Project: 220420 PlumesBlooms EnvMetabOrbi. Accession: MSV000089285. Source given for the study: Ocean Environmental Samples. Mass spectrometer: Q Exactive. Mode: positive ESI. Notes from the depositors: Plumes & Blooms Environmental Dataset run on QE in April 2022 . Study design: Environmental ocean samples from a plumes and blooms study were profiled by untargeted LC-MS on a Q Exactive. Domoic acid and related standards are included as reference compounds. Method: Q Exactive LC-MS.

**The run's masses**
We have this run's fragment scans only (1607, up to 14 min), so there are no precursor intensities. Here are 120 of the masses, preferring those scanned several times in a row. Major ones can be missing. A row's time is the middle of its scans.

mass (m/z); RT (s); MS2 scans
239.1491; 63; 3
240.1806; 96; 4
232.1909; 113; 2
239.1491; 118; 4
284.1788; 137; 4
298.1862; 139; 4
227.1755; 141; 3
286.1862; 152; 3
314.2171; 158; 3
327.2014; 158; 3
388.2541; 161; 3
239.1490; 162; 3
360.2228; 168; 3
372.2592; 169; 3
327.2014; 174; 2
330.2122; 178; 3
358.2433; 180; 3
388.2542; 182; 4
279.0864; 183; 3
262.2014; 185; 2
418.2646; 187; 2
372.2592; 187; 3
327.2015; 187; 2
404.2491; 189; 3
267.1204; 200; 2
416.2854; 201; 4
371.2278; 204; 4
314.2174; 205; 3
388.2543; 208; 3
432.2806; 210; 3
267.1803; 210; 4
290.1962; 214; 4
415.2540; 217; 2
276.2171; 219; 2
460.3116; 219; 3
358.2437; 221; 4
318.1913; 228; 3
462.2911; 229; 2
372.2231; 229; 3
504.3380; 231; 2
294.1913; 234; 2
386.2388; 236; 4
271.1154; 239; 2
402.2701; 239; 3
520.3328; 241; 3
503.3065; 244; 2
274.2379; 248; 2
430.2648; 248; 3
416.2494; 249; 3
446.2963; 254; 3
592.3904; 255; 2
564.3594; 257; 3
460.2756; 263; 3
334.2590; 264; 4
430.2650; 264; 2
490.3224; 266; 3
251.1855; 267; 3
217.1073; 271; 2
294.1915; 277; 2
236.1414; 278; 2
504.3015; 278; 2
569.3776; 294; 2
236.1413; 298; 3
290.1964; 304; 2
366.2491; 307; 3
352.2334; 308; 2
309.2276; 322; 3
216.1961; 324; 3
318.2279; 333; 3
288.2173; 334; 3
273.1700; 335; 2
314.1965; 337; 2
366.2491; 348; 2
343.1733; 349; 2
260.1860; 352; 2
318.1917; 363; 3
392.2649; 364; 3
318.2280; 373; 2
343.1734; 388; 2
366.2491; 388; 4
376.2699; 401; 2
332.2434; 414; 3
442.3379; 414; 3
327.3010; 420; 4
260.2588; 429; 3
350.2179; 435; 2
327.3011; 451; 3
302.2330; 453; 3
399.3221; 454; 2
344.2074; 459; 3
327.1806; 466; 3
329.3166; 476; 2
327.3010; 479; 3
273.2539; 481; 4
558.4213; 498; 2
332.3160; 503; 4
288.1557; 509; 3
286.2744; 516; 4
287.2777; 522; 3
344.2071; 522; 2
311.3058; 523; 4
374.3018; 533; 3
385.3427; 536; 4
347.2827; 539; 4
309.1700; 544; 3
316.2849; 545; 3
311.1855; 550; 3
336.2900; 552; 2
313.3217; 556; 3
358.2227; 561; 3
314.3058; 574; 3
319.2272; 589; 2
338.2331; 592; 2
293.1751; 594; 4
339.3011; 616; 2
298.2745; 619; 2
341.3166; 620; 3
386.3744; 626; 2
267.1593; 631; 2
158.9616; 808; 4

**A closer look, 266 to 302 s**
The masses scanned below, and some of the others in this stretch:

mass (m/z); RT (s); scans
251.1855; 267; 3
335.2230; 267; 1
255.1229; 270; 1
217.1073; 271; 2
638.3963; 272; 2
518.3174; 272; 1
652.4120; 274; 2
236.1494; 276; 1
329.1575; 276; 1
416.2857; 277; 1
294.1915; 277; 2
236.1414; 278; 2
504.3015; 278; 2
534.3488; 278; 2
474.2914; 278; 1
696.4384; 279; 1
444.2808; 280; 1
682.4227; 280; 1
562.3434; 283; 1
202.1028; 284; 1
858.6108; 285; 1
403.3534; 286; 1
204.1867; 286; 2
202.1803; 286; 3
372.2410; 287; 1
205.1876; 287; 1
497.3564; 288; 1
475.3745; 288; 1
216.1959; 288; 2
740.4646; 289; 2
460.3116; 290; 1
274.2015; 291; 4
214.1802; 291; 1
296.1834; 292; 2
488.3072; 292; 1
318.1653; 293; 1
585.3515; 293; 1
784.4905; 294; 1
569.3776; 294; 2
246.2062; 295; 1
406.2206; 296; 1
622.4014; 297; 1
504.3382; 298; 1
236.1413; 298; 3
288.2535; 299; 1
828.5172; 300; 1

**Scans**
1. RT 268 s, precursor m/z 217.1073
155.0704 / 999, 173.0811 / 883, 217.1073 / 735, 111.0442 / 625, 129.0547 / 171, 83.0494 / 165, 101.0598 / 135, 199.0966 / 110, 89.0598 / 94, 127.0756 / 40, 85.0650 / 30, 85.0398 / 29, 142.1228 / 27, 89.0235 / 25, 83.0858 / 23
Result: [M+H]+ of C10H16O5; best candidate, uncertain: Lactone G (AA-DEG), O=C1CCCCC(=O)OCCOCCO1. Confidence 0.62.
Peaks: 217.1073 precursor; 199.0966 C10H15O4+ (H2O lost); 173.0811 C8H13O4+ (C2H4O lost); 155.0704 C8H11O3+ (C2H6O2 lost); 129.0547 C6H9O3+ (C4H8O2 lost); 111.0442 C6H7O2+ (C4H10O3 lost); 101.0598 C5H9O2+ (C5H8O3 lost); 89.0598 C4H9O2+ (C6H8O3 lost); 83.0494 C5H7O+ (C5H10O4 lost)
Ranked candidates for C10H16O5 [M+H]+: Lactone G (AA-DEG), O=C1CCCCC(=O)OCCOCCO1 (0.62); not listed (0.38)

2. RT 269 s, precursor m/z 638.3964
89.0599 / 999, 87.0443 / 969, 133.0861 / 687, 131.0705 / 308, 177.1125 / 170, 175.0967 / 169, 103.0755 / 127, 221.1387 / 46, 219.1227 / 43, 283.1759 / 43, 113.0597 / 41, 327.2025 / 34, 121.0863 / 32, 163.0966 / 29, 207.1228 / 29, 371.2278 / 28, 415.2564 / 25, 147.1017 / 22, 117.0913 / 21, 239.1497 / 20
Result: C27H60NO15+; most likely C27H56O15 as [M+NH4]+. No structure assigned. Confidence 0.72.
Peaks: 283.1759 C12H27O7+; 221.1387 C10H21O5+; 219.1227 C10H19O5+; 177.1125 C8H17O4+; 175.0967 C8H15O4+; 133.0861 C6H13O3+; 131.0705 C6H11O3+; 113.0597 C6H9O2+; 103.0755 C5H11O2+; 89.0599 C4H9O2+; 87.0443 C4H7O2+

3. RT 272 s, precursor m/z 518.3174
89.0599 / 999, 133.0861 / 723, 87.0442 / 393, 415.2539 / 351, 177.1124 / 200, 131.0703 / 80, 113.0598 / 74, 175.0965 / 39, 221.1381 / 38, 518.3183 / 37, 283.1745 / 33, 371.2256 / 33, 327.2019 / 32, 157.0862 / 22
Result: C22H48NO12+; most likely C22H44O12 as [M+NH4]+. No structure assigned. Confidence 0.85.
Peaks: 518.3183 precursor; 415.2539 C18H39O10+ (C4H9NO2 lost); 177.1124 C8H17O4+; 133.0861 C6H13O3+; 131.0703 C6H11O3+; 113.0598 C6H9O2+; 89.0599 C4H9O2+; 87.0442 C4H7O2+
Ranked candidates: COC(=O)CCOCCOCCOCCOCCOCCOCCOCCOCCOCCO as [M+NH4]+ (0.23); NOCCOCCOCCOCCOCCOCCOCCOCCOCCOCCOCCO as [M+H]+ (0.22); not listed (0.55)

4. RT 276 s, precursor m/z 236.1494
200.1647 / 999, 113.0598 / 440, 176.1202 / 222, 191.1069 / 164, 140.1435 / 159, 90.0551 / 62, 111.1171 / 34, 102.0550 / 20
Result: By mass alone: 90.0551 C3H8NO2+.

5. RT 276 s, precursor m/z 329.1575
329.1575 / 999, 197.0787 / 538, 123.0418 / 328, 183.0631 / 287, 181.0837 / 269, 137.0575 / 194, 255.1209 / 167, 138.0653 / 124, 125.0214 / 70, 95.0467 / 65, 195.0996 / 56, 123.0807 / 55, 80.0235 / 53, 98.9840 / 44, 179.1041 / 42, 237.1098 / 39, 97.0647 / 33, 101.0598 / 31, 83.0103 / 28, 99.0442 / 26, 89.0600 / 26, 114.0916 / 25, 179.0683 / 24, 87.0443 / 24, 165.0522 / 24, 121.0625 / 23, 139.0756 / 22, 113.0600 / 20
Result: C14H26NaO7+; most likely C14H26O7 as [M+Na]+. No structure assigned. Confidence 0.80.
Peaks: 329.1575 precursor; 255.1209 C11H20NaO5+ (C3H6O2 lost); 237.1098 C11H18NaO4+ (C3H8O3 lost); 197.0787 C8H14NaO4+ (C6H12O3 lost); 195.0996 C9H16NaO3+ (C5H10O4 lost); 183.0631 C7H12NaO4+ (C7H14O3 lost); 181.0837 C8H14NaO3+ (C6H12O4 lost); 179.1041 C9H16NaO2+ (C5H10O5 lost); 179.0683 C8H12NaO3+ (C6H14O4 lost); 165.0522 C7H10NaO3+ (C7H16O4 lost); 139.0756 C8H11O2+; 137.0575 C6H10NaO2+ (C8H16O5 lost); 125.0214 C4H6NaO3+; 123.0807 C8H11O+; 123.0418 C5H8NaO2+; 121.0625 C6H10NaO+; 101.0598 C5H9O2+; 99.0442 C5H7O2+; 97.0647 C6H9O+; 95.0467 C4H8NaO+; 89.0600 C4H9O2+; 87.0443 C4H7O2+; 83.0103 C2H4NaO2+

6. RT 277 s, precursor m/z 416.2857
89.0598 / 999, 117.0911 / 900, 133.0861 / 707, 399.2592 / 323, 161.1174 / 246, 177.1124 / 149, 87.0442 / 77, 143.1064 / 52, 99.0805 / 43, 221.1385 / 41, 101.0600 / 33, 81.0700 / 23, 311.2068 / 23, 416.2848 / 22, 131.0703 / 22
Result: Likely 3,6,9,12,15,18,21,24-octaoxahexacosan-1-ol, CCOCCOCCOCCOCCOCCOCCOCCOCCO (C18H38O9, [M+NH4]+). Confidence 0.72. Likely class: Organooxygen compounds.
Peaks: 416.2848 precursor; 399.2592 C18H39O9+ (NH3 lost); 221.1385 C10H21O5+; 177.1124 C8H17O4+; 161.1174 C8H17O3+ (*CCOCCOCCOCC); 143.1064 C8H15O2+; 133.0861 C6H13O3+; 117.0911 C6H13O2+ (*CCOCCOCC); 99.0805 C6H11O+; 89.0598 C4H9O2+; 87.0442 C4H7O2+
Ranked candidates for C18H38O9 [M+NH4]+: 3,6,9,12,15,18,21,24-octaoxahexacosan-1-ol, CCOCCOCCOCCOCCOCCOCCOCCOCCO (0.72); not listed (0.28)

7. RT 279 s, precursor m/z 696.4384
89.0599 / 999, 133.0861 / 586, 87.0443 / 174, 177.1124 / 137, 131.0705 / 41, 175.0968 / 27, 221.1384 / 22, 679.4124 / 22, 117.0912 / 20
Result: Likely HO-PEG15-OH, OCCOCCOCCOCCOCCOCCOCCOCCOCCOCCOCCOCCOCCOCCOCCO (C30H62O16, [M+NH4]+). Confidence 0.89. Likely class: Organooxygen compounds.
Peaks: 177.1124 C8H17O4+ (*CCOCCOCCOCCO); 133.0861 C6H13O3+ (*CCOCCOCCO); 131.0705 C6H11O3+; 89.0599 C4H9O2+ (*CCOCCO); 87.0443 C4H7O2+
Ranked candidates for C30H62O16 [M+NH4]+: HO-PEG15-OH, OCCOCCOCCOCCOCCOCCOCCOCCOCCOCCOCCOCCOCCOCCOCCO (0.89); not listed (0.11)

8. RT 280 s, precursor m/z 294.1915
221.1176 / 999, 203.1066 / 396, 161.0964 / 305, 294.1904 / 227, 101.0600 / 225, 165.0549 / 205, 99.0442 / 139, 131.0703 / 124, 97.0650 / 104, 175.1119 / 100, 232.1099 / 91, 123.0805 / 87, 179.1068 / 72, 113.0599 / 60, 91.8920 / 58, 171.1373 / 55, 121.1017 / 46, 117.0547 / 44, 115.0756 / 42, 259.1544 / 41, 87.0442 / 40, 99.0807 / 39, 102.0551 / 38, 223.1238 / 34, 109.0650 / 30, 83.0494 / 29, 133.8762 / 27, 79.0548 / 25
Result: Best ion formula, uncertain: C13H28NO6+. Another ion of the same compound would help confirm this. Much of the strong signal is not assigned to this ion.

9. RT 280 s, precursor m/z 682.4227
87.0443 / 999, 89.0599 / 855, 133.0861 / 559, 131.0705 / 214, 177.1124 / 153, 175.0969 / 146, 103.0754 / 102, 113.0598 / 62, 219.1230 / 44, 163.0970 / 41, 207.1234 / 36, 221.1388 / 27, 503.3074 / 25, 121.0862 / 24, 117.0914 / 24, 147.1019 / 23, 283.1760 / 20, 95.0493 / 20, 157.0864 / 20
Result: C29H64NO16+; most likely C29H60O16 as [M+NH4]+. No structure assigned. Confidence 0.75.
Peaks: 219.1230 C10H19O5+; 177.1124 C8H17O4+; 175.0969 C8H15O4+; 163.0970 C7H15O4+; 133.0861 C6H13O3+; 131.0705 C6H11O3+; 113.0598 C6H9O2+; 103.0754 C5H11O2+; 89.0599 C4H9O2+; 87.0443 C4H7O2+

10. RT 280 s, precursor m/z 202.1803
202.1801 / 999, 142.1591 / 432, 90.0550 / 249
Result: C11H24NO2+; most likely C11H23NO2 as [M+H]+. No structure assigned. Confidence 0.97. Likely class: Carboxylic acids and derivatives.
Peaks: 202.1801 precursor; 142.1591 C9H20N+ (C2H4O2 lost); 90.0550 C3H8NO2+ (C8H16 lost)

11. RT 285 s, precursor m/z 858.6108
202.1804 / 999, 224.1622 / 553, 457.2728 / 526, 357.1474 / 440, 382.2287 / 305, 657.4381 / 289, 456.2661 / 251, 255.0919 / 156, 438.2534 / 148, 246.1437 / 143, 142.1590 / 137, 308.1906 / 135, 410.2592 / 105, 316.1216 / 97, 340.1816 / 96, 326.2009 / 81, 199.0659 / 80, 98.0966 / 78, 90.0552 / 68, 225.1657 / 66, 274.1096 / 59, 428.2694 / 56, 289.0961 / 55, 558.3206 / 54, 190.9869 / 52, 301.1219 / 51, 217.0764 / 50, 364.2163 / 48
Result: By mass alone: 142.1590 C9H20N+, 98.0966 C6H12N+, 90.0552 C3H8NO2+.

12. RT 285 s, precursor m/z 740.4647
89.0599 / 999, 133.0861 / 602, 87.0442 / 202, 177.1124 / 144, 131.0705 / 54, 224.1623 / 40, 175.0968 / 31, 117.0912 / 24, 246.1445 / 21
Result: Likely HO-PEG16-OH, OCCOCCOCCOCCOCCOCCOCCOCCOCCOCCOCCOCCOCCOCCOCCOCCO (C32H66O17, [M+NH4]+). Confidence 0.83. Likely class: Organooxygen compounds.
Peaks: 177.1124 C8H17O4+ (*CCOCCOCCOCCO); 133.0861 C6H13O3+ (*CCOCCOCCO); 131.0705 C6H11O3+; 89.0599 C4H9O2+ (*CCOCCO); 87.0442 C4H7O2+
Ranked candidates for C32H66O17 [M+NH4]+: HO-PEG16-OH, OCCOCCOCCOCCOCCOCCOCCOCCOCCOCCOCCOCCOCCOCCOCCOCCO (0.83); not listed (0.17)

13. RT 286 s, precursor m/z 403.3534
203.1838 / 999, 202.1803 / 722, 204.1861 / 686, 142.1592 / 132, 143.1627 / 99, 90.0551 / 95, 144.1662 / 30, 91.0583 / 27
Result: The ion at 202.1803 would be the monomer if this is a proton-bound dimer. By mass alone: 142.1592 C9H20N+, 90.0551 C3H8NO2+.

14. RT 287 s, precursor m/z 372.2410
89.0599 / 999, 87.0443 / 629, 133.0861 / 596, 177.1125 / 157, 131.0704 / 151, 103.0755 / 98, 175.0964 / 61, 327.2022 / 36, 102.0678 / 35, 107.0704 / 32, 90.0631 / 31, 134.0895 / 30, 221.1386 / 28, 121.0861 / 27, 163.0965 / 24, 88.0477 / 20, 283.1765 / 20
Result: By mass alone: 133.0861 C6H13O3+, 131.0704 C6H11O3+, 103.0755 C5H11O2+, 89.0599 C4H9O2+, 87.0443 C4H7O2+. Possible markers: 133.0861 (polyethylene glycol unit), 89.0599 (polyethylene glycol unit).

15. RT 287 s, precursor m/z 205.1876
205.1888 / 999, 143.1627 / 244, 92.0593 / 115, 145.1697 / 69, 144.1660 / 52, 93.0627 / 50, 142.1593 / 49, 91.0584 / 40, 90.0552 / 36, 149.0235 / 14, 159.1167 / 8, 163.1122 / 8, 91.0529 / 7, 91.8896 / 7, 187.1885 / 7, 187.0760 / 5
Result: Unassigned.

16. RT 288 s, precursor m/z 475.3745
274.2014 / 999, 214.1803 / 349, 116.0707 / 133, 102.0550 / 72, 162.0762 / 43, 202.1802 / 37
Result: Formula candidates: C25H51N2O6+, score 0.87. If C25H51N2O6+: assigned product ions: 274.2014 C14H28NO4+, 214.1803 C12H24NO2+, 162.0762 C6H12NO4+, 116.0707 C5H10NO2+, 102.0550 C4H8NO2+.

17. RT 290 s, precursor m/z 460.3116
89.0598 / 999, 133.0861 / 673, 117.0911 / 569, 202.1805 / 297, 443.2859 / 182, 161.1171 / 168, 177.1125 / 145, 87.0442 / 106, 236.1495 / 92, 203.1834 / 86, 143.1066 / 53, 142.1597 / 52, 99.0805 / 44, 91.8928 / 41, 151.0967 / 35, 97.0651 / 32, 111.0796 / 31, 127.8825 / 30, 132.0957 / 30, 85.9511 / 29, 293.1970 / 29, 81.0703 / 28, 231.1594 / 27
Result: Ion formula C20H46NO10+; adduct and structure open. Confidence 1.00. Likely class: Organooxygen compounds.
Peaks: 443.2859 C20H43O10+ (NH3 lost); 236.1495 C10H22NO5+; 202.1805 C11H24NO2+; 177.1125 C8H17O4+; 161.1171 C8H17O3+; 143.1066 C8H15O2+; 133.0861 C6H13O3+; 117.0911 C6H13O2+; 99.0805 C6H11O+; 89.0598 C4H9O2+; 87.0442 C4H7O2+

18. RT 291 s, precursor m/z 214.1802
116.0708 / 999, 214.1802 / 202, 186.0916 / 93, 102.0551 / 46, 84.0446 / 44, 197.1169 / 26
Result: [M+H]+ of C12H23NO2; a weak lead is 1-heptan-2-ylpyrrolidine-2-carboxylic acid, CCCCCC(C)N1CCCC1C(=O)O or something close to it. Confidence 0.50.
Peaks: 214.1802 precursor; 116.0708 C5H10NO2+ (C7H14 lost); 102.0551 C4H8NO2+ (C8H16 lost); 84.0446 C4H6NO+ (C8H18O lost)
Ranked candidates for C12H23NO2 [M+H]+: 1-heptan-2-ylpyrrolidine-2-carboxylic acid, CCCCCC(C)N1CCCC1C(=O)O (0.28); not listed (0.72)

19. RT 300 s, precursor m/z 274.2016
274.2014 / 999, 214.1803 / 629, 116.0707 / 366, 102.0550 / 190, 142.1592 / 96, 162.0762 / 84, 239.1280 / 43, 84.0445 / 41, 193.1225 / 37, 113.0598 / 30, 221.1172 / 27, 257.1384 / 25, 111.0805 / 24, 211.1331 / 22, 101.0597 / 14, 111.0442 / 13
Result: C14H28NO4+; most likely C14H27NO4 as [M+H]+. No structure assigned. Confidence 0.97. Likely class: Carboxylic acids and derivatives.
Peaks: 274.2014 precursor; 214.1803 C12H24NO2+ (C2H4O2 lost); 193.1225 C12H17O2+; 162.0762 C6H12NO4+ (C8H16 lost); 142.1592 C9H20N+ (C5H8O4 lost); 116.0707 C5H10NO2+ (C9H18O2 lost); 113.0598 C6H9O2+ (C8H19NO2 lost); 102.0550 C4H8NO2+ (C10H20O2 lost); 84.0445 C4H6NO+ (C10H22O3 lost)
Ranked candidates for C14H27NO4 [M+H]+: 3-[2-carboxyethyl(octyl)amino]propanoic acid, CCCCCCCCN(CCC(=O)O)CCC(=O)O (0.36); 3-[2-carboxyethyl(2-ethylhexyl)amino]propanoic acid, CCCCC(CC)CN(CCC(=O)O)CCC(=O)O (0.18); not listed (0.46)

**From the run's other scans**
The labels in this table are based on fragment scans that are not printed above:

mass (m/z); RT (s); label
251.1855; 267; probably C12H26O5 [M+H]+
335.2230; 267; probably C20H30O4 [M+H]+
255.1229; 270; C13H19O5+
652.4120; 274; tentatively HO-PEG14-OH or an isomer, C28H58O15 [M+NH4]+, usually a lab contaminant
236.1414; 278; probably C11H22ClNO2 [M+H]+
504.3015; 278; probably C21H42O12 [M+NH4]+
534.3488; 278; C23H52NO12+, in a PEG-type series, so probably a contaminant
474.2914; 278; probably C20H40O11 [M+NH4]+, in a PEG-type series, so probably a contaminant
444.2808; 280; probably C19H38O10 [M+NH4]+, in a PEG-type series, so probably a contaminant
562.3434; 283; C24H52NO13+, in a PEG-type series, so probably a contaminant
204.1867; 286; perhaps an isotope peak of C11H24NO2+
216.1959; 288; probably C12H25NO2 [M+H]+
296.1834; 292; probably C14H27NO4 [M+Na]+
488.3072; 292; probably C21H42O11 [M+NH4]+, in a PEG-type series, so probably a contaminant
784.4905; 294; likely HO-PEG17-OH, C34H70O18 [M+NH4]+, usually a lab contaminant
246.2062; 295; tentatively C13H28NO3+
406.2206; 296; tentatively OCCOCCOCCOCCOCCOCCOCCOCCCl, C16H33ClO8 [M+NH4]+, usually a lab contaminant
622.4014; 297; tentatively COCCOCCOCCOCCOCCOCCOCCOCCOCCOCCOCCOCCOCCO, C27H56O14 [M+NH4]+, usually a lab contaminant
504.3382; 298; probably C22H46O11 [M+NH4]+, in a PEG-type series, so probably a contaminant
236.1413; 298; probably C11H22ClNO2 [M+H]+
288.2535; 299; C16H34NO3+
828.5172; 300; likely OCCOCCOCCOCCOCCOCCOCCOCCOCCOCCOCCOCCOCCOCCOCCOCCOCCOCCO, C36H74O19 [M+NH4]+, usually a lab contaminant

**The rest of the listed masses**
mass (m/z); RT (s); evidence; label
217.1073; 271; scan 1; tentatively Lactone G (AA-DEG), C10H16O5 [M+H]+, usually a lab contaminant
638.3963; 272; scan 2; probably C27H56O15 [M+NH4]+, in a PEG-type series, so probably a contaminant
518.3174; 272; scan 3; probably C22H44O12 [M+NH4]+, in a PEG-type series, so probably a contaminant
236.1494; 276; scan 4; unknown
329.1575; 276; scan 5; probably C14H26O7 [M+Na]+
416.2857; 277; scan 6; likely 3,6,9,12,15,18,21,24-octaoxahexacosan-1-ol, C18H38O9 [M+NH4]+, usually a lab contaminant
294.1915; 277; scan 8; tentatively C13H28NO6+ (the spectrum may be mixed)
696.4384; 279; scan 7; likely HO-PEG15-OH, C30H62O16 [M+NH4]+, usually a lab contaminant
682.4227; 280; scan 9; probably C29H60O16 [M+NH4]+, in a PEG-type series, so probably a contaminant
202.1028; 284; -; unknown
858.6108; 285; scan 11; unknown
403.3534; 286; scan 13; unknown
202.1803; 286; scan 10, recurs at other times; probably C11H23NO2 [M+H]+ (perhaps background, or a peak's tail)
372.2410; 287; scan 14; unknown
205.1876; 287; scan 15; unknown
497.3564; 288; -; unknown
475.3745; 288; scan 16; unknown
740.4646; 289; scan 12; likely HO-PEG16-OH, C32H66O17 [M+NH4]+, usually a lab contaminant
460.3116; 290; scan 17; C20H46NO10+, in a PEG-type series, so probably a contaminant
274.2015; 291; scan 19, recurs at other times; probably C14H27NO4 [M+H]+ (perhaps background, or a peak's tail)
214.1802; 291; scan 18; tentatively 1-heptan-2-ylpyrrolidine-2-carboxylic acid or an isomer, C12H23NO2 [M+H]+
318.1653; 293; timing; probably [M+2Na-H]+ of the molecule that gives 296.1834 (C14H27NO4)
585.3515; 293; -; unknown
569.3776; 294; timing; probably [2M+Na]+ of the molecule that gives 296.1834 (C14H27NO4)

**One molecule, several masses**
- At 292 s, 3 masses probably come from one molecule, C14H27NO4: 296.1834 [M+Na]+, 318.1653 [M+2Na-H]+ and 569.3776 [2M+Na]+.